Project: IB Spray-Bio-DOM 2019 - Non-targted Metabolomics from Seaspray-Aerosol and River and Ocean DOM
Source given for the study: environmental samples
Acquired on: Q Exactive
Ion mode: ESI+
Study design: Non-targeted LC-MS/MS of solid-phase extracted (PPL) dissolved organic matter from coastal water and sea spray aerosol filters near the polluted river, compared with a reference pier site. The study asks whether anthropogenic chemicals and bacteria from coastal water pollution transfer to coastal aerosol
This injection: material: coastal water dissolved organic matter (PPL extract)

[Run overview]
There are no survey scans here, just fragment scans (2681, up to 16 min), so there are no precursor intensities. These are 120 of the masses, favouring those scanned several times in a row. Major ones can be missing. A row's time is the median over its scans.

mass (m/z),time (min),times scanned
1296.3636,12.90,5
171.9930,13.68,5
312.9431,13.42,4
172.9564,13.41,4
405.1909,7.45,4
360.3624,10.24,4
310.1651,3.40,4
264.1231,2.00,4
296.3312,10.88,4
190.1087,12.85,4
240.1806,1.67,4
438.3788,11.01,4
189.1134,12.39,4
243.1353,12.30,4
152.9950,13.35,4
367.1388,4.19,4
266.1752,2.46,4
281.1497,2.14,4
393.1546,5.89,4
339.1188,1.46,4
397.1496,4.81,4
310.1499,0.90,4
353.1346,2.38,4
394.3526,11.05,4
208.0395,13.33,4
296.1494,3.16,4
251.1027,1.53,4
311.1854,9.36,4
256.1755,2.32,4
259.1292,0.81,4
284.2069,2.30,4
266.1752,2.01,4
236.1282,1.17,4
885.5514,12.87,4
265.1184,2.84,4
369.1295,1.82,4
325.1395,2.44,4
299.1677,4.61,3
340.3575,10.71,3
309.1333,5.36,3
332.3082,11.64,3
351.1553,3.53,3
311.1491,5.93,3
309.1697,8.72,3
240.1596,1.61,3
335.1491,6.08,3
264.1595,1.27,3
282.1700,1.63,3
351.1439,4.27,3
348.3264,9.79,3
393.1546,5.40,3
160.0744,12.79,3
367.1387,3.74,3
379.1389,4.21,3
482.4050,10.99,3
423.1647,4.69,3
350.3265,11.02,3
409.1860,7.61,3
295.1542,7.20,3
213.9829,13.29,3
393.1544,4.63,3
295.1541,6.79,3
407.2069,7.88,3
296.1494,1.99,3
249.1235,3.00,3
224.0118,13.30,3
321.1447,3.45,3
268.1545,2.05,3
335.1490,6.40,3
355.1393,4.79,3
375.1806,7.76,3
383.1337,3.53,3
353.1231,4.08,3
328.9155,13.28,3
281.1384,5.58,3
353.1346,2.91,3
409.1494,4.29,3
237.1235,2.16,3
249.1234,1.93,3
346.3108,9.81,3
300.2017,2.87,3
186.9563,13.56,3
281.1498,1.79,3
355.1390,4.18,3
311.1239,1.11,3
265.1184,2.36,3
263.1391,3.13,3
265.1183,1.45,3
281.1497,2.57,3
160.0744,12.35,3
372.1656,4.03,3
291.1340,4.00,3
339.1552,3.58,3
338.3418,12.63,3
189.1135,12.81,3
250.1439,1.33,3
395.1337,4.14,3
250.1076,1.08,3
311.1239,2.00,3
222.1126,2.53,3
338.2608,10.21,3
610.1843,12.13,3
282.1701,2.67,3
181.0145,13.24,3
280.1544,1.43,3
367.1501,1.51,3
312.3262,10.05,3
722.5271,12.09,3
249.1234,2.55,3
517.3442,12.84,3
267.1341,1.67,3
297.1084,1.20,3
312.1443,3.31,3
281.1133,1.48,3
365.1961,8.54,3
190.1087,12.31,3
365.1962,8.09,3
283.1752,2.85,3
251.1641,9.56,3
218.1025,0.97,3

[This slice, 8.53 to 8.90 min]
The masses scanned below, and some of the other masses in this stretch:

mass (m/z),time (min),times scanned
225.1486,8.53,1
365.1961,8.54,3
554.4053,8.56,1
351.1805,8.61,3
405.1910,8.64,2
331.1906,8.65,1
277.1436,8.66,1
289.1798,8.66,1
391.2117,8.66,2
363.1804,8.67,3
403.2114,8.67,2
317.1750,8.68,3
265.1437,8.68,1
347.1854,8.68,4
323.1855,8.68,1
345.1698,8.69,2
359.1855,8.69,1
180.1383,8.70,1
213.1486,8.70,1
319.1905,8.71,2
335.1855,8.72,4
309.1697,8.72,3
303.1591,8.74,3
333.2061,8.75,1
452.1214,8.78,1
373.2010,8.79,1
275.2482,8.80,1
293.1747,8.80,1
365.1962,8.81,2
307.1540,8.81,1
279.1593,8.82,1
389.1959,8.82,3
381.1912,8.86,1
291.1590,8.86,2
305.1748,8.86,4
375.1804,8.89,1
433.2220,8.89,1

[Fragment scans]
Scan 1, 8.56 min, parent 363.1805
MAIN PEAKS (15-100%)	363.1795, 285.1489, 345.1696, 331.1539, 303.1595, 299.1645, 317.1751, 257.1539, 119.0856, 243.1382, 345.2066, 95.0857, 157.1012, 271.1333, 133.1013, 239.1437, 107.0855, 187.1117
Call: Ion C20H27O6+, likely [M+H]+ of C20H26O6; structure open.
Peaks:
363.1795: precursor
345.1696: C20H25O5+ (H2O lost)
331.1539: C19H23O5+ (CH4O lost)
317.1751: C19H25O4+ (CH2O2 lost)
303.1595: C18H23O4+ (C2H4O2 lost)
299.1645: C19H23O3+ (CH2O2 + H2O lost)
285.1489: C18H21O3+ (C2H6O3 lost)
271.1333: C17H19O3+ (C3H8O3 lost)
257.1539: C17H21O2+ (C3H6O4 lost)
243.1382: C16H19O2+ (C4H8O4 lost)
239.1437: C17H19O+ (C3H8O5 lost)
187.1117: C13H15O+ (C7H12O5 lost)
157.1012: C12H13+
133.1013: C10H13+
119.0856: C9H11+
107.0855: C8H11+
95.0857: C7H11+

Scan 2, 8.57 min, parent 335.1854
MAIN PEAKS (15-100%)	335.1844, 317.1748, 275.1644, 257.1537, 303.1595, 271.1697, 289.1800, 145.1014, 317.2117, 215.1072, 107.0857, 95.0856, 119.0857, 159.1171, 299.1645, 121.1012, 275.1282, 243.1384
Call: Ion formula C19H27O5+; adduct and structure open.
Peaks:
335.1844: precursor
317.1748: C19H25O4+ (H2O lost)
303.1595: C18H23O4+ (CH4O lost)
299.1645: C19H23O3+ (2 H2O lost)
289.1800: C18H25O3+ (CH2O2 lost)
275.1644: C17H23O3+ (C2H4O2 lost)
275.1282: C16H19O4+ (C3H8O lost)
271.1697: C18H23O2+ (CH2O2 + H2O lost)
257.1537: C17H21O2+ (C2H6O3 lost)
243.1384: C16H19O2+ (C3H8O3 lost)
215.1072: C14H15O2+ (C5H12O3 lost)
159.1171: C12H15+ (C7H12O5 lost)
121.1012: C9H13+
119.0857: C9H11+
107.0857: C8H11+
95.0856: C7H11+

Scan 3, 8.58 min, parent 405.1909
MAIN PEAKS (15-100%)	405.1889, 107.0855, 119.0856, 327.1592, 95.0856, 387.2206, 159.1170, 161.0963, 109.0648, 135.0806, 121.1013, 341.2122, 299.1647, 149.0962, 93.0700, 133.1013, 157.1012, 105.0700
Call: Ion formula C22H29O7+; adduct and structure open.
Peaks:
405.1889: precursor
327.1592: C20H23O4+ (C2H6O3 lost)
299.1647: C19H23O3+ (C3H6O4 lost)
161.0963: C11H13O+
159.1170: C12H15+
157.1012: C12H13+
149.0962: C10H13O+
135.0806: C9H11O+
133.1013: C10H13+
121.1013: C9H13+
119.0856: C9H11+
109.0648: C7H9O+
107.0855: C8H11+
105.0700: C8H9+
95.0856: C7H11+
93.0700: C7H9+

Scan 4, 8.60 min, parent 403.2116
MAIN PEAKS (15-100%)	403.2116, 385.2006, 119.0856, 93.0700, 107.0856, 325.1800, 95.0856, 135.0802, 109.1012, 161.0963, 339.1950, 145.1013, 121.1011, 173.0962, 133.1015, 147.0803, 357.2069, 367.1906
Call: Ion formula C23H31O6+; adduct and structure open.
Peaks:
403.2116: precursor
385.2006: C23H29O5+ (H2O lost)
367.1906: C23H27O4+ (2 H2O lost)
357.2069: C22H29O4+ (CH2O2 lost)
339.1950: C22H27O3+ (CH2O2 + H2O lost)
325.1800: C21H25O3+ (C2H6O3 lost)
173.0962: C12H13O+
161.0963: C11H13O+
147.0803: C10H11O+
135.0802: C9H11O+
133.1015: C10H13+
121.1011: C9H13+
119.0856: C9H11+
109.1012: C8H13+
107.0856: C8H11+
95.0856: C7H11+
93.0700: C7H9+

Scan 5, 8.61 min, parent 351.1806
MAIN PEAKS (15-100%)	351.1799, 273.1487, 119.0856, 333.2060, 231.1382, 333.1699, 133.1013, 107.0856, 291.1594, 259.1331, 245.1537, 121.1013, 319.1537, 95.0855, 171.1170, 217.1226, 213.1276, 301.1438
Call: Ion C19H27O6+, likely [M+H]+ of C19H26O6; structure open.
Peaks:
351.1799: precursor
333.1699: C19H25O5+ (H2O lost)
319.1537: C18H23O5+ (CH4O lost)
301.1438: C18H21O4+
291.1594: C17H23O4+ (C2H4O2 lost)
273.1487: C17H21O3+ (C2H6O3 lost)
259.1331: C16H19O3+ (C3H8O3 lost)
245.1537: C16H21O2+ (C3H6O4 lost)
231.1382: C15H19O2+ (C4H8O4 lost)
217.1226: C14H17O2+ (C5H10O4 lost)
213.1276: C15H17O+ (C4H10O5 lost)
171.1170: C13H15+ (C6H12O6 lost)
133.1013: C10H13+
121.1013: C9H13+
119.0856: C9H11+
107.0856: C8H11+
95.0855: C7H11+

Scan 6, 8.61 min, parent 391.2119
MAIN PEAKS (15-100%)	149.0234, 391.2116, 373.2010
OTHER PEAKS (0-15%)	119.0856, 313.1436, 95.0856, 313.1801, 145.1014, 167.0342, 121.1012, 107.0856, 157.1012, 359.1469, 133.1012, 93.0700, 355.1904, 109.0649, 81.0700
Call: Ion formula C22H31O6+; adduct and structure open.
Peaks:
391.2116: precursor
373.2010: C22H29O5+ (H2O lost)
355.1904: C22H27O4+ (2 H2O lost)
313.1801: C20H25O3+ (C2H6O3 lost)
313.1436: C19H21O4+
167.0342: C8H7O4+
157.1012: C12H13+
149.0234: C8H5O3+
133.1012: C10H13+
121.1012: C9H13+
119.0856: C9H11+
109.0649: C7H9O+
107.0856: C8H11+
95.0856: C7H11+
93.0700: C7H9+
81.0700: C6H9+

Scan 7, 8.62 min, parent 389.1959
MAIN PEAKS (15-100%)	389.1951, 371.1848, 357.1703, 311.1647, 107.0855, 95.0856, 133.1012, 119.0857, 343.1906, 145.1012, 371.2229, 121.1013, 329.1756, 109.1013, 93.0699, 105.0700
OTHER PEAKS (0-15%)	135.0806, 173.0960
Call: Ion formula C22H29O6+; adduct and structure open.
Peaks:
389.1951: precursor
371.1848: C22H27O5+ (H2O lost)
357.1703: C21H25O5+ (CH4O lost)
343.1906: C21H27O4+ (CH2O2 lost)
329.1756: C20H25O4+ (C2H4O2 lost)
311.1647: C20H23O3+ (C2H6O3 lost)
173.0960: C12H13O+
135.0806: C9H11O+
133.1012: C10H13+
121.1013: C9H13+
119.0857: C9H11+
109.1013: C8H13+
107.0855: C8H11+
105.0700: C8H9+
95.0856: C7H11+
93.0699: C7H9+

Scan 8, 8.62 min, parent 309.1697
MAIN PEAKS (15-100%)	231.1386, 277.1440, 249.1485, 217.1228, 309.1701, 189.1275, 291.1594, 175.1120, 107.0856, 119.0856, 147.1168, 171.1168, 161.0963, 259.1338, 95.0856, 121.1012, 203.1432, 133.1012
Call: Ion formula C17H25O5+; adduct and structure open.
Peaks:
309.1701: precursor
291.1594: C17H23O4+ (H2O lost)
277.1440: C16H21O4+ (CH4O lost)
259.1338: C16H19O3+
249.1485: C15H21O3+ (C2H4O2 lost)
231.1386: C15H19O2+ (C2H6O3 lost)
217.1228: C14H17O2+ (C3H8O3 lost)
203.1432: C14H19O+ (C3H6O4 lost)
189.1275: C13H17O+ (C4H8O4 lost)
175.1120: C12H15O+ (C5H10O4 lost)
171.1168: C13H15+ (C4H10O5 lost)
161.0963: C11H13O+ (C6H12O4 lost)
147.1168: C11H15+ (C6H10O5 lost)
133.1012: C10H13+ (C7H12O5 lost)
121.1012: C9H13+ (C8H12O5 lost)
119.0856: C9H11+ (C8H14O5 lost)
107.0856: C8H11+
95.0856: C7H11+

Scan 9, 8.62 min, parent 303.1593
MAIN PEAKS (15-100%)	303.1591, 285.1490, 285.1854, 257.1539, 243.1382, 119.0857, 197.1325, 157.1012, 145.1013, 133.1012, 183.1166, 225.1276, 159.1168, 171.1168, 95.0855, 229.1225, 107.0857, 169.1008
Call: Ion formula C18H23O4+; adduct and structure open.
Peaks:
303.1591: precursor
285.1490: C18H21O3+ (H2O lost)
257.1539: C17H21O2+ (CH2O2 lost)
243.1382: C16H19O2+ (C2H4O2 lost)
229.1225: C15H17O2+ (C3H6O2 lost)
225.1276: C16H17O+ (C2H6O3 lost)
197.1325: C15H17+ (C3H6O4 lost)
183.1166: C14H15+ (C4H8O4 lost)
171.1168: C13H15+ (C5H8O4 lost)
169.1008: C13H13+ (C5H10O4 lost)
159.1168: C12H15+ (C6H8O4 lost)
157.1012: C12H13+ (C6H10O4 lost)
133.1012: C10H13+ (C8H10O4 lost)
119.0857: C9H11+ (C9H12O4 lost)
107.0857: C8H11+ (C10H12O4 lost)
95.0855: C7H11+

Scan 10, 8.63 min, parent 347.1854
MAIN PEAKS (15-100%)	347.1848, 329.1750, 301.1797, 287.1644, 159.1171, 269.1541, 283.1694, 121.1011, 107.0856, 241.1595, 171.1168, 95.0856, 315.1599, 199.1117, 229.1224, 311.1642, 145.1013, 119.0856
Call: Ion formula C20H27O5+; adduct and structure open.
Peaks:
347.1848: precursor
329.1750: C20H25O4+ (H2O lost)
315.1599: C19H23O4+ (CH4O lost)
311.1642: C20H23O3+ (2 H2O lost)
301.1797: C19H25O3+ (CH2O2 lost)
287.1644: C18H23O3+ (C2H4O2 lost)
283.1694: C19H23O2+ (CH2O2 + H2O lost)
269.1541: C18H21O2+ (C2H6O3 lost)
241.1595: C17H21O+ (C3H6O4 lost)
229.1224: C15H17O2+ (C5H10O3 lost)
199.1117: C14H15O+ (C6H12O4 lost)
171.1168: C13H15+ (C7H12O5 lost)
159.1171: C12H15+ (C8H12O5 lost)
121.1011: C9H13+
119.0856: C9H11+
107.0856: C8H11+
95.0856: C7H11+

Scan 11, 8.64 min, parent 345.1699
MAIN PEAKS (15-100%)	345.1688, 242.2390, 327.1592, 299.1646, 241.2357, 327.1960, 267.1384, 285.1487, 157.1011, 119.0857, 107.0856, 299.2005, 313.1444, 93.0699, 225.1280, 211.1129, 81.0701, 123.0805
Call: Ion formula C20H25O5+; adduct and structure open.
Peaks:
345.1688: precursor
327.1592: C20H23O4+ (H2O lost)
313.1444: C19H21O4+ (CH4O lost)
299.1646: C19H23O3+ (CH2O2 lost)
285.1487: C18H21O3+ (C2H4O2 lost)
267.1384: C18H19O2+ (C2H6O3 lost)
225.1280: C16H17O+ (C4H8O4 lost)
157.1011: C12H13+ (C8H12O5 lost)
123.0805: C8H11O+
119.0857: C9H11+
107.0856: C8H11+
93.0699: C7H9+
81.0701: C6H9+

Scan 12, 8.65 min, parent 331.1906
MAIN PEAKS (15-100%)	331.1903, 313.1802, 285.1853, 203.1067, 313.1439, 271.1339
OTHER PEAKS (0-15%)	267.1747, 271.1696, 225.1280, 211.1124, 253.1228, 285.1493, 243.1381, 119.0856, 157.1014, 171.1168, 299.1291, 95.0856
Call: Ion formula C20H27O4+; adduct and structure open.
Peaks:
331.1903: precursor
313.1802: C20H25O3+ (H2O lost)
285.1853: C19H25O2+ (CH2O2 lost)
285.1493: C18H21O3+ (C2H6O lost)
271.1696: C18H23O2+ (C2H4O2 lost)
271.1339: C17H19O3+ (C3H8O lost)
267.1747: C19H23O+ (CH2O2 + H2O lost)
253.1228: C17H17O2+
243.1381: C16H19O2+ (C4H8O2 lost)
225.1280: C16H17O+ (C4H10O3 lost)
211.1124: C15H15O+ (C5H12O3 lost)
203.1067: C13H15O2+ (C7H12O2 lost)
171.1168: C13H15+ (C7H12O4 lost)
157.1014: C12H13+ (C8H14O4 lost)
119.0856: C9H11+
95.0856: C7H11+

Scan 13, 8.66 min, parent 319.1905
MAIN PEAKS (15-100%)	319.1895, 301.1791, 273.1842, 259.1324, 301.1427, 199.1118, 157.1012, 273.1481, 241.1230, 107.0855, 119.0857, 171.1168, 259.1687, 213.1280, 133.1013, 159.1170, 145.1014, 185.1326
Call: Ion formula C19H27O4+; adduct and structure open.
Peaks:
319.1895: precursor
301.1791: C19H25O3+ (H2O lost)
273.1842: C18H25O2+ (CH2O2 lost)
273.1481: C17H21O3+ (C2H6O lost)
259.1687: C17H23O2+ (C2H4O2 lost)
259.1324: C16H19O3+ (C3H8O lost)
241.1230: C16H17O2+
213.1280: C15H17O+ (C4H10O3 lost)
199.1118: C14H15O+ (C5H12O3 lost)
185.1326: C14H17+ (C5H10O4 lost)
171.1168: C13H15+ (C6H12O4 lost)
159.1170: C12H15+ (C7H12O4 lost)
157.1012: C12H13+ (C7H14O4 lost)
133.1013: C10H13+ (C9H14O4 lost)
119.0857: C9H11+
107.0855: C8H11+

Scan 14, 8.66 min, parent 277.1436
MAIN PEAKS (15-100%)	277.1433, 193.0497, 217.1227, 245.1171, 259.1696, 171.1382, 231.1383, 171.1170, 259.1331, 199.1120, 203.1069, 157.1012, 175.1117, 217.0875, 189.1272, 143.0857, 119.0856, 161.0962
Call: Ion formula C16H21O4+; adduct and structure open.
Peaks:
277.1433: precursor
259.1331: C16H19O3+ (H2O lost)
245.1171: C15H17O3+ (CH4O lost)
231.1383: C15H19O2+ (CH2O2 lost)
217.1227: C14H17O2+ (C2H4O2 lost)
203.1069: C13H15O2+ (C3H6O2 lost)
199.1120: C14H15O+ (C2H6O3 lost)
193.0497: C10H9O4+ (C6H12 lost)
189.1272: C13H17O+ (C3H4O3 lost)
175.1117: C12H15O+ (C4H6O3 lost)
171.1170: C13H15+ (C3H6O4 lost)
161.0962: C11H13O+ (C5H8O3 lost)
157.1012: C12H13+ (C4H8O4 lost)
143.0857: C11H11+ (C5H10O4 lost)
119.0856: C9H11+ (C7H10O4 lost)

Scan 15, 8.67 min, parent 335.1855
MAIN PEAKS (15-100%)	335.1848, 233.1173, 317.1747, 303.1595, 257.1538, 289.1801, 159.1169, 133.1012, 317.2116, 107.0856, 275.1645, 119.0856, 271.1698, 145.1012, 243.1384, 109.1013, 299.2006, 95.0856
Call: Ion formula C19H27O5+; adduct and structure open.
Peaks:
335.1848: precursor
317.1747: C19H25O4+ (H2O lost)
303.1595: C18H23O4+ (CH4O lost)
289.1801: C18H25O3+ (CH2O2 lost)
275.1645: C17H23O3+ (C2H4O2 lost)
271.1698: C18H23O2+ (CH2O2 + H2O lost)
257.1538: C17H21O2+ (C2H6O3 lost)
243.1384: C16H19O2+ (C3H8O3 lost)
233.1173: C14H17O3+ (C5H10O2 lost)
159.1169: C12H15+ (C7H12O5 lost)
133.1012: C10H13+
119.0856: C9H11+
109.1013: C8H13+
107.0856: C8H11+
95.0856: C7H11+

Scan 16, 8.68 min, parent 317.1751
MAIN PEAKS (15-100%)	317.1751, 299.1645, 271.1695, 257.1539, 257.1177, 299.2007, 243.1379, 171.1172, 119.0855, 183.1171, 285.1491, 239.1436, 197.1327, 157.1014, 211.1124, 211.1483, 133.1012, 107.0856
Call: Ion formula C19H25O4+; adduct and structure open.
Peaks:
317.1751: precursor
299.1645: C19H23O3+ (H2O lost)
285.1491: C18H21O3+ (CH4O lost)
271.1695: C18H23O2+ (CH2O2 lost)
257.1539: C17H21O2+ (C2H4O2 lost)
257.1177: C16H17O3+ (C3H8O lost)
243.1379: C16H19O2+ (C3H6O2 lost)
239.1436: C17H19O+ (C2H6O3 lost)
211.1483: C16H19+ (C3H6O4 lost)
211.1124: C15H15O+ (C4H10O3 lost)
197.1327: C15H17+ (C4H8O4 lost)
183.1171: C14H15+ (C5H10O4 lost)
171.1172: C13H15+ (C6H10O4 lost)
157.1014: C12H13+ (C7H12O4 lost)
133.1012: C10H13+ (C9H12O4 lost)
119.0855: C9H11+ (C10H14O4 lost)
107.0856: C8H11+

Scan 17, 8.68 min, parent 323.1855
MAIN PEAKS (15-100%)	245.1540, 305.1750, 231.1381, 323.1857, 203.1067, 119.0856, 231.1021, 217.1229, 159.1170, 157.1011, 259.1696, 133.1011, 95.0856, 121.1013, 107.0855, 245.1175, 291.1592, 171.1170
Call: Ion formula C18H27O5+; adduct and structure open.
Peaks:
323.1857: precursor
305.1750: C18H25O4+ (H2O lost)
291.1592: C17H23O4+ (CH4O lost)
259.1696: C17H23O2+ (CH2O2 + H2O lost)
245.1540: C16H21O2+ (C2H6O3 lost)
245.1175: C15H17O3+
231.1381: C15H19O2+ (C3H8O3 lost)
217.1229: C14H17O2+ (C4H10O3 lost)
203.1067: C13H15O2+ (C5H12O3 lost)
171.1170: C13H15+ (C5H12O5 lost)
159.1170: C12H15+ (C6H12O5 lost)
157.1011: C12H13+ (C6H14O5 lost)
133.1011: C10H13+ (C8H14O5 lost)
121.1013: C9H13+
119.0856: C9H11+
107.0855: C8H11+
95.0856: C7H11+

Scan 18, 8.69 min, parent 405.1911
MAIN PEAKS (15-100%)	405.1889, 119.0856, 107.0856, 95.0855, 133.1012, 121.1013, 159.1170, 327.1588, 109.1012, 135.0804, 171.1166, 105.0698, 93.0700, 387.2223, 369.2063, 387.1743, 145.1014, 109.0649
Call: Ion formula C22H29O7+; adduct and structure open.
Peaks:
405.1889: precursor
327.1588: C20H23O4+ (C2H6O3 lost)
171.1166: C13H15+
159.1170: C12H15+
135.0804: C9H11O+
133.1012: C10H13+
121.1013: C9H13+
119.0856: C9H11+
109.1012: C8H13+
109.0649: C7H9O+
107.0856: C8H11+
105.0698: C8H9+
95.0855: C7H11+
93.0700: C7H9+

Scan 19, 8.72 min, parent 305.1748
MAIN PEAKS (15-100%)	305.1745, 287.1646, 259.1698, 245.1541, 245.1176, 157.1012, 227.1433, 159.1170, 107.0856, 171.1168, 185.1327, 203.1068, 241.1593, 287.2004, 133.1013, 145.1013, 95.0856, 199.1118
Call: Ion formula C18H25O4+; adduct and structure open.
Peaks:
305.1745: precursor
287.1646: C18H23O3+ (H2O lost)
259.1698: C17H23O2+ (CH2O2 lost)
245.1541: C16H21O2+ (C2H4O2 lost)
245.1176: C15H17O3+ (C3H8O lost)
241.1593: C17H21O+ (CH2O2 + H2O lost)
227.1433: C16H19O+ (C2H6O3 lost)
203.1068: C13H15O2+ (C5H10O2 lost)
199.1118: C14H15O+ (C4H10O3 lost)
185.1327: C14H17+ (C4H8O4 lost)
171.1168: C13H15+ (C5H10O4 lost)
159.1170: C12H15+ (C6H10O4 lost)
157.1012: C12H13+ (C6H12O4 lost)
133.1013: C10H13+ (C8H12O4 lost)
107.0856: C8H11+ (C10H14O4 lost)
95.0856: C7H11+

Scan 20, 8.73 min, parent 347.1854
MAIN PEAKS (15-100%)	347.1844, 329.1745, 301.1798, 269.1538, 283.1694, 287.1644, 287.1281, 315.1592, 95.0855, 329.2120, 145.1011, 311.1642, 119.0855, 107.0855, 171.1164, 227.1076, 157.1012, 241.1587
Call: Ion formula C20H27O5+; adduct and structure open.
Peaks:
347.1844: precursor
329.1745: C20H25O4+ (H2O lost)
315.1592: C19H23O4+ (CH4O lost)
311.1642: C20H23O3+ (2 H2O lost)
301.1798: C19H25O3+ (CH2O2 lost)
287.1644: C18H23O3+ (C2H4O2 lost)
287.1281: C17H19O4+ (C3H8O lost)
283.1694: C19H23O2+ (CH2O2 + H2O lost)
269.1538: C18H21O2+ (C2H6O3 lost)
241.1587: C17H21O+ (C3H6O4 lost)
227.1076: C15H15O2+ (C5H12O3 lost)
171.1164: C13H15+ (C7H12O5 lost)
157.1012: C12H13+ (C8H14O5 lost)
119.0855: C9H11+
107.0855: C8H11+
95.0855: C7H11+

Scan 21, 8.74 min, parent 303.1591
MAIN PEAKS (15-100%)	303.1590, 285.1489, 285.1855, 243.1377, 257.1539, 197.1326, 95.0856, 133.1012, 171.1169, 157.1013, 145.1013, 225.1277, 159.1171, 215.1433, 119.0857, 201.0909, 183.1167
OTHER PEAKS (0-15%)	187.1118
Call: Ion formula C18H23O4+; adduct and structure open.
Peaks:
303.1590: precursor
285.1489: C18H21O3+ (H2O lost)
257.1539: C17H21O2+ (CH2O2 lost)
243.1377: C16H19O2+ (C2H4O2 lost)
225.1277: C16H17O+ (C2H6O3 lost)
215.1433: C15H19O+ (C3H4O3 lost)
201.0909: C13H13O2+ (C5H10O2 lost)
197.1326: C15H17+ (C3H6O4 lost)
187.1118: C13H15O+ (C5H8O3 lost)
183.1167: C14H15+ (C4H8O4 lost)
171.1169: C13H15+ (C5H8O4 lost)
159.1171: C12H15+ (C6H8O4 lost)
157.1013: C12H13+ (C6H10O4 lost)
133.1012: C10H13+ (C8H10O4 lost)
119.0857: C9H11+ (C9H12O4 lost)
95.0856: C7H11+

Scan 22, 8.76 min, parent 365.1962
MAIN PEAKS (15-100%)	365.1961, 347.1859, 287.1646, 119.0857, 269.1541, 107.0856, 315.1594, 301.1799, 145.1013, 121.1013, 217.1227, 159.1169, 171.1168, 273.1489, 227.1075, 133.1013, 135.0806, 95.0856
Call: Ion C20H29O6+, likely [M+H]+ of C20H28O6; structure open.
Peaks:
365.1961: precursor
347.1859: C20H27O5+ (H2O lost)
315.1594: C19H23O4+
301.1799: C19H25O3+ (CH2O2 + H2O lost)
287.1646: C18H23O3+ (C2H6O3 lost)
273.1489: C17H21O3+ (C3H8O3 lost)
269.1541: C18H21O2+
217.1227: C14H17O2+ (C6H12O4 lost)
171.1168: C13H15+ (C7H14O6 lost)
159.1169: C12H15+
135.0806: C9H11O+
133.1013: C10H13+
121.1013: C9H13+
119.0857: C9H11+
107.0856: C8H11+
95.0856: C7H11+

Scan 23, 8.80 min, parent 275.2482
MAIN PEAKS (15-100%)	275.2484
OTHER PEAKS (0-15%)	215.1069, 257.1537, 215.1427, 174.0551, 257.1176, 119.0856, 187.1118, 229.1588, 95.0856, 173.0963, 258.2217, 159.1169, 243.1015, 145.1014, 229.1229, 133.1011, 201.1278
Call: Mass differences fit NH3 to 258.2217. Low-mass fragments fit 159.1169 C12H15+, 133.1011 C10H13+, 119.0856 C9H11+, 95.0856 C7H11+. Formula: undetermined. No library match.

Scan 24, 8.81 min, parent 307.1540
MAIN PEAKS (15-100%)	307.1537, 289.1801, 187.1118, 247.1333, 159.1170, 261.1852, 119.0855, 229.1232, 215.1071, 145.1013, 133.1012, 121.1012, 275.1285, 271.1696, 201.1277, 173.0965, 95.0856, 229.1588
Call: Ion formula C17H23O5+; adduct and structure open.
Peaks:
307.1537: precursor
275.1285: C16H19O4+ (CH4O lost)
247.1333: C15H19O3+ (C2H4O2 lost)
229.1588: C16H21O+ (CH2O4 lost)
229.1232: C15H17O2+ (C2H6O3 lost)
215.1071: C14H15O2+ (C3H8O3 lost)
201.1277: C14H17O+ (C3H6O4 lost)
187.1118: C13H15O+ (C4H8O4 lost)
173.0965: C12H13O+ (C5H10O4 lost)
159.1170: C12H15+ (C5H8O5 lost)
133.1012: C10H13+ (C7H10O5 lost)
121.1012: C9H13+ (C8H10O5 lost)
119.0855: C9H11+ (C8H12O5 lost)
95.0856: C7H11+

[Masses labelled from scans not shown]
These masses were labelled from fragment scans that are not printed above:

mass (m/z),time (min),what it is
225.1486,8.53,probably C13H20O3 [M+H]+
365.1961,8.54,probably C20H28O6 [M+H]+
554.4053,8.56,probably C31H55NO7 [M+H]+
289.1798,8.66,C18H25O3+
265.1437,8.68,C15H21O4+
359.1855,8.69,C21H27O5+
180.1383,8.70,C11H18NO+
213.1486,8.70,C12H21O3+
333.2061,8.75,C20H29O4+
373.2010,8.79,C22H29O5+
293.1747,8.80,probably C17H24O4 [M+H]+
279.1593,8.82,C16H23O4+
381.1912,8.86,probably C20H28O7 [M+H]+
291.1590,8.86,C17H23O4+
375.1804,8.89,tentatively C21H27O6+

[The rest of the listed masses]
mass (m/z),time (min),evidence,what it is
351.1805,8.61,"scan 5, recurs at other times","probably C19H26O6 [M+H]+ (perhaps background, or a peak's tail)"
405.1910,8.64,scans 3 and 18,C22H29O7+
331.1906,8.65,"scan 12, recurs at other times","C20H27O4+ (perhaps background, or a peak's tail)"
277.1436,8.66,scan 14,C16H21O4+
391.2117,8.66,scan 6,C22H31O6+
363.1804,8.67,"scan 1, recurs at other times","probably C20H26O6 [M+H]+ (perhaps background, or a peak's tail)"
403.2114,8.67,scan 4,C23H31O6+
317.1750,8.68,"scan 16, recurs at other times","C19H25O4+ (perhaps background, or a peak's tail)"
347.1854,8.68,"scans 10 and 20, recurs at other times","C20H27O5+ (perhaps background, or a peak's tail)"
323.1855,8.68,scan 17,C18H27O5+
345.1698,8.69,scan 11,C20H25O5+
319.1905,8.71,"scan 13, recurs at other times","C19H27O4+ (perhaps background, or a peak's tail)"
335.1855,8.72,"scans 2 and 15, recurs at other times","C19H27O5+ (perhaps background, or a peak's tail)"
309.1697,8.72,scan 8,C17H25O5+
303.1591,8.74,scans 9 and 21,C18H23O4+
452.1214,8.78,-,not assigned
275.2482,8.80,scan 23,not assigned
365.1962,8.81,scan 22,probably C20H28O6 [M+H]+
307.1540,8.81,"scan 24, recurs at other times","C17H23O5+ (perhaps background, or a peak's tail)"
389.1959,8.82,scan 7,C22H29O6+
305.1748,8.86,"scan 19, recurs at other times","C18H25O4+ (perhaps background, or a peak's tail)"
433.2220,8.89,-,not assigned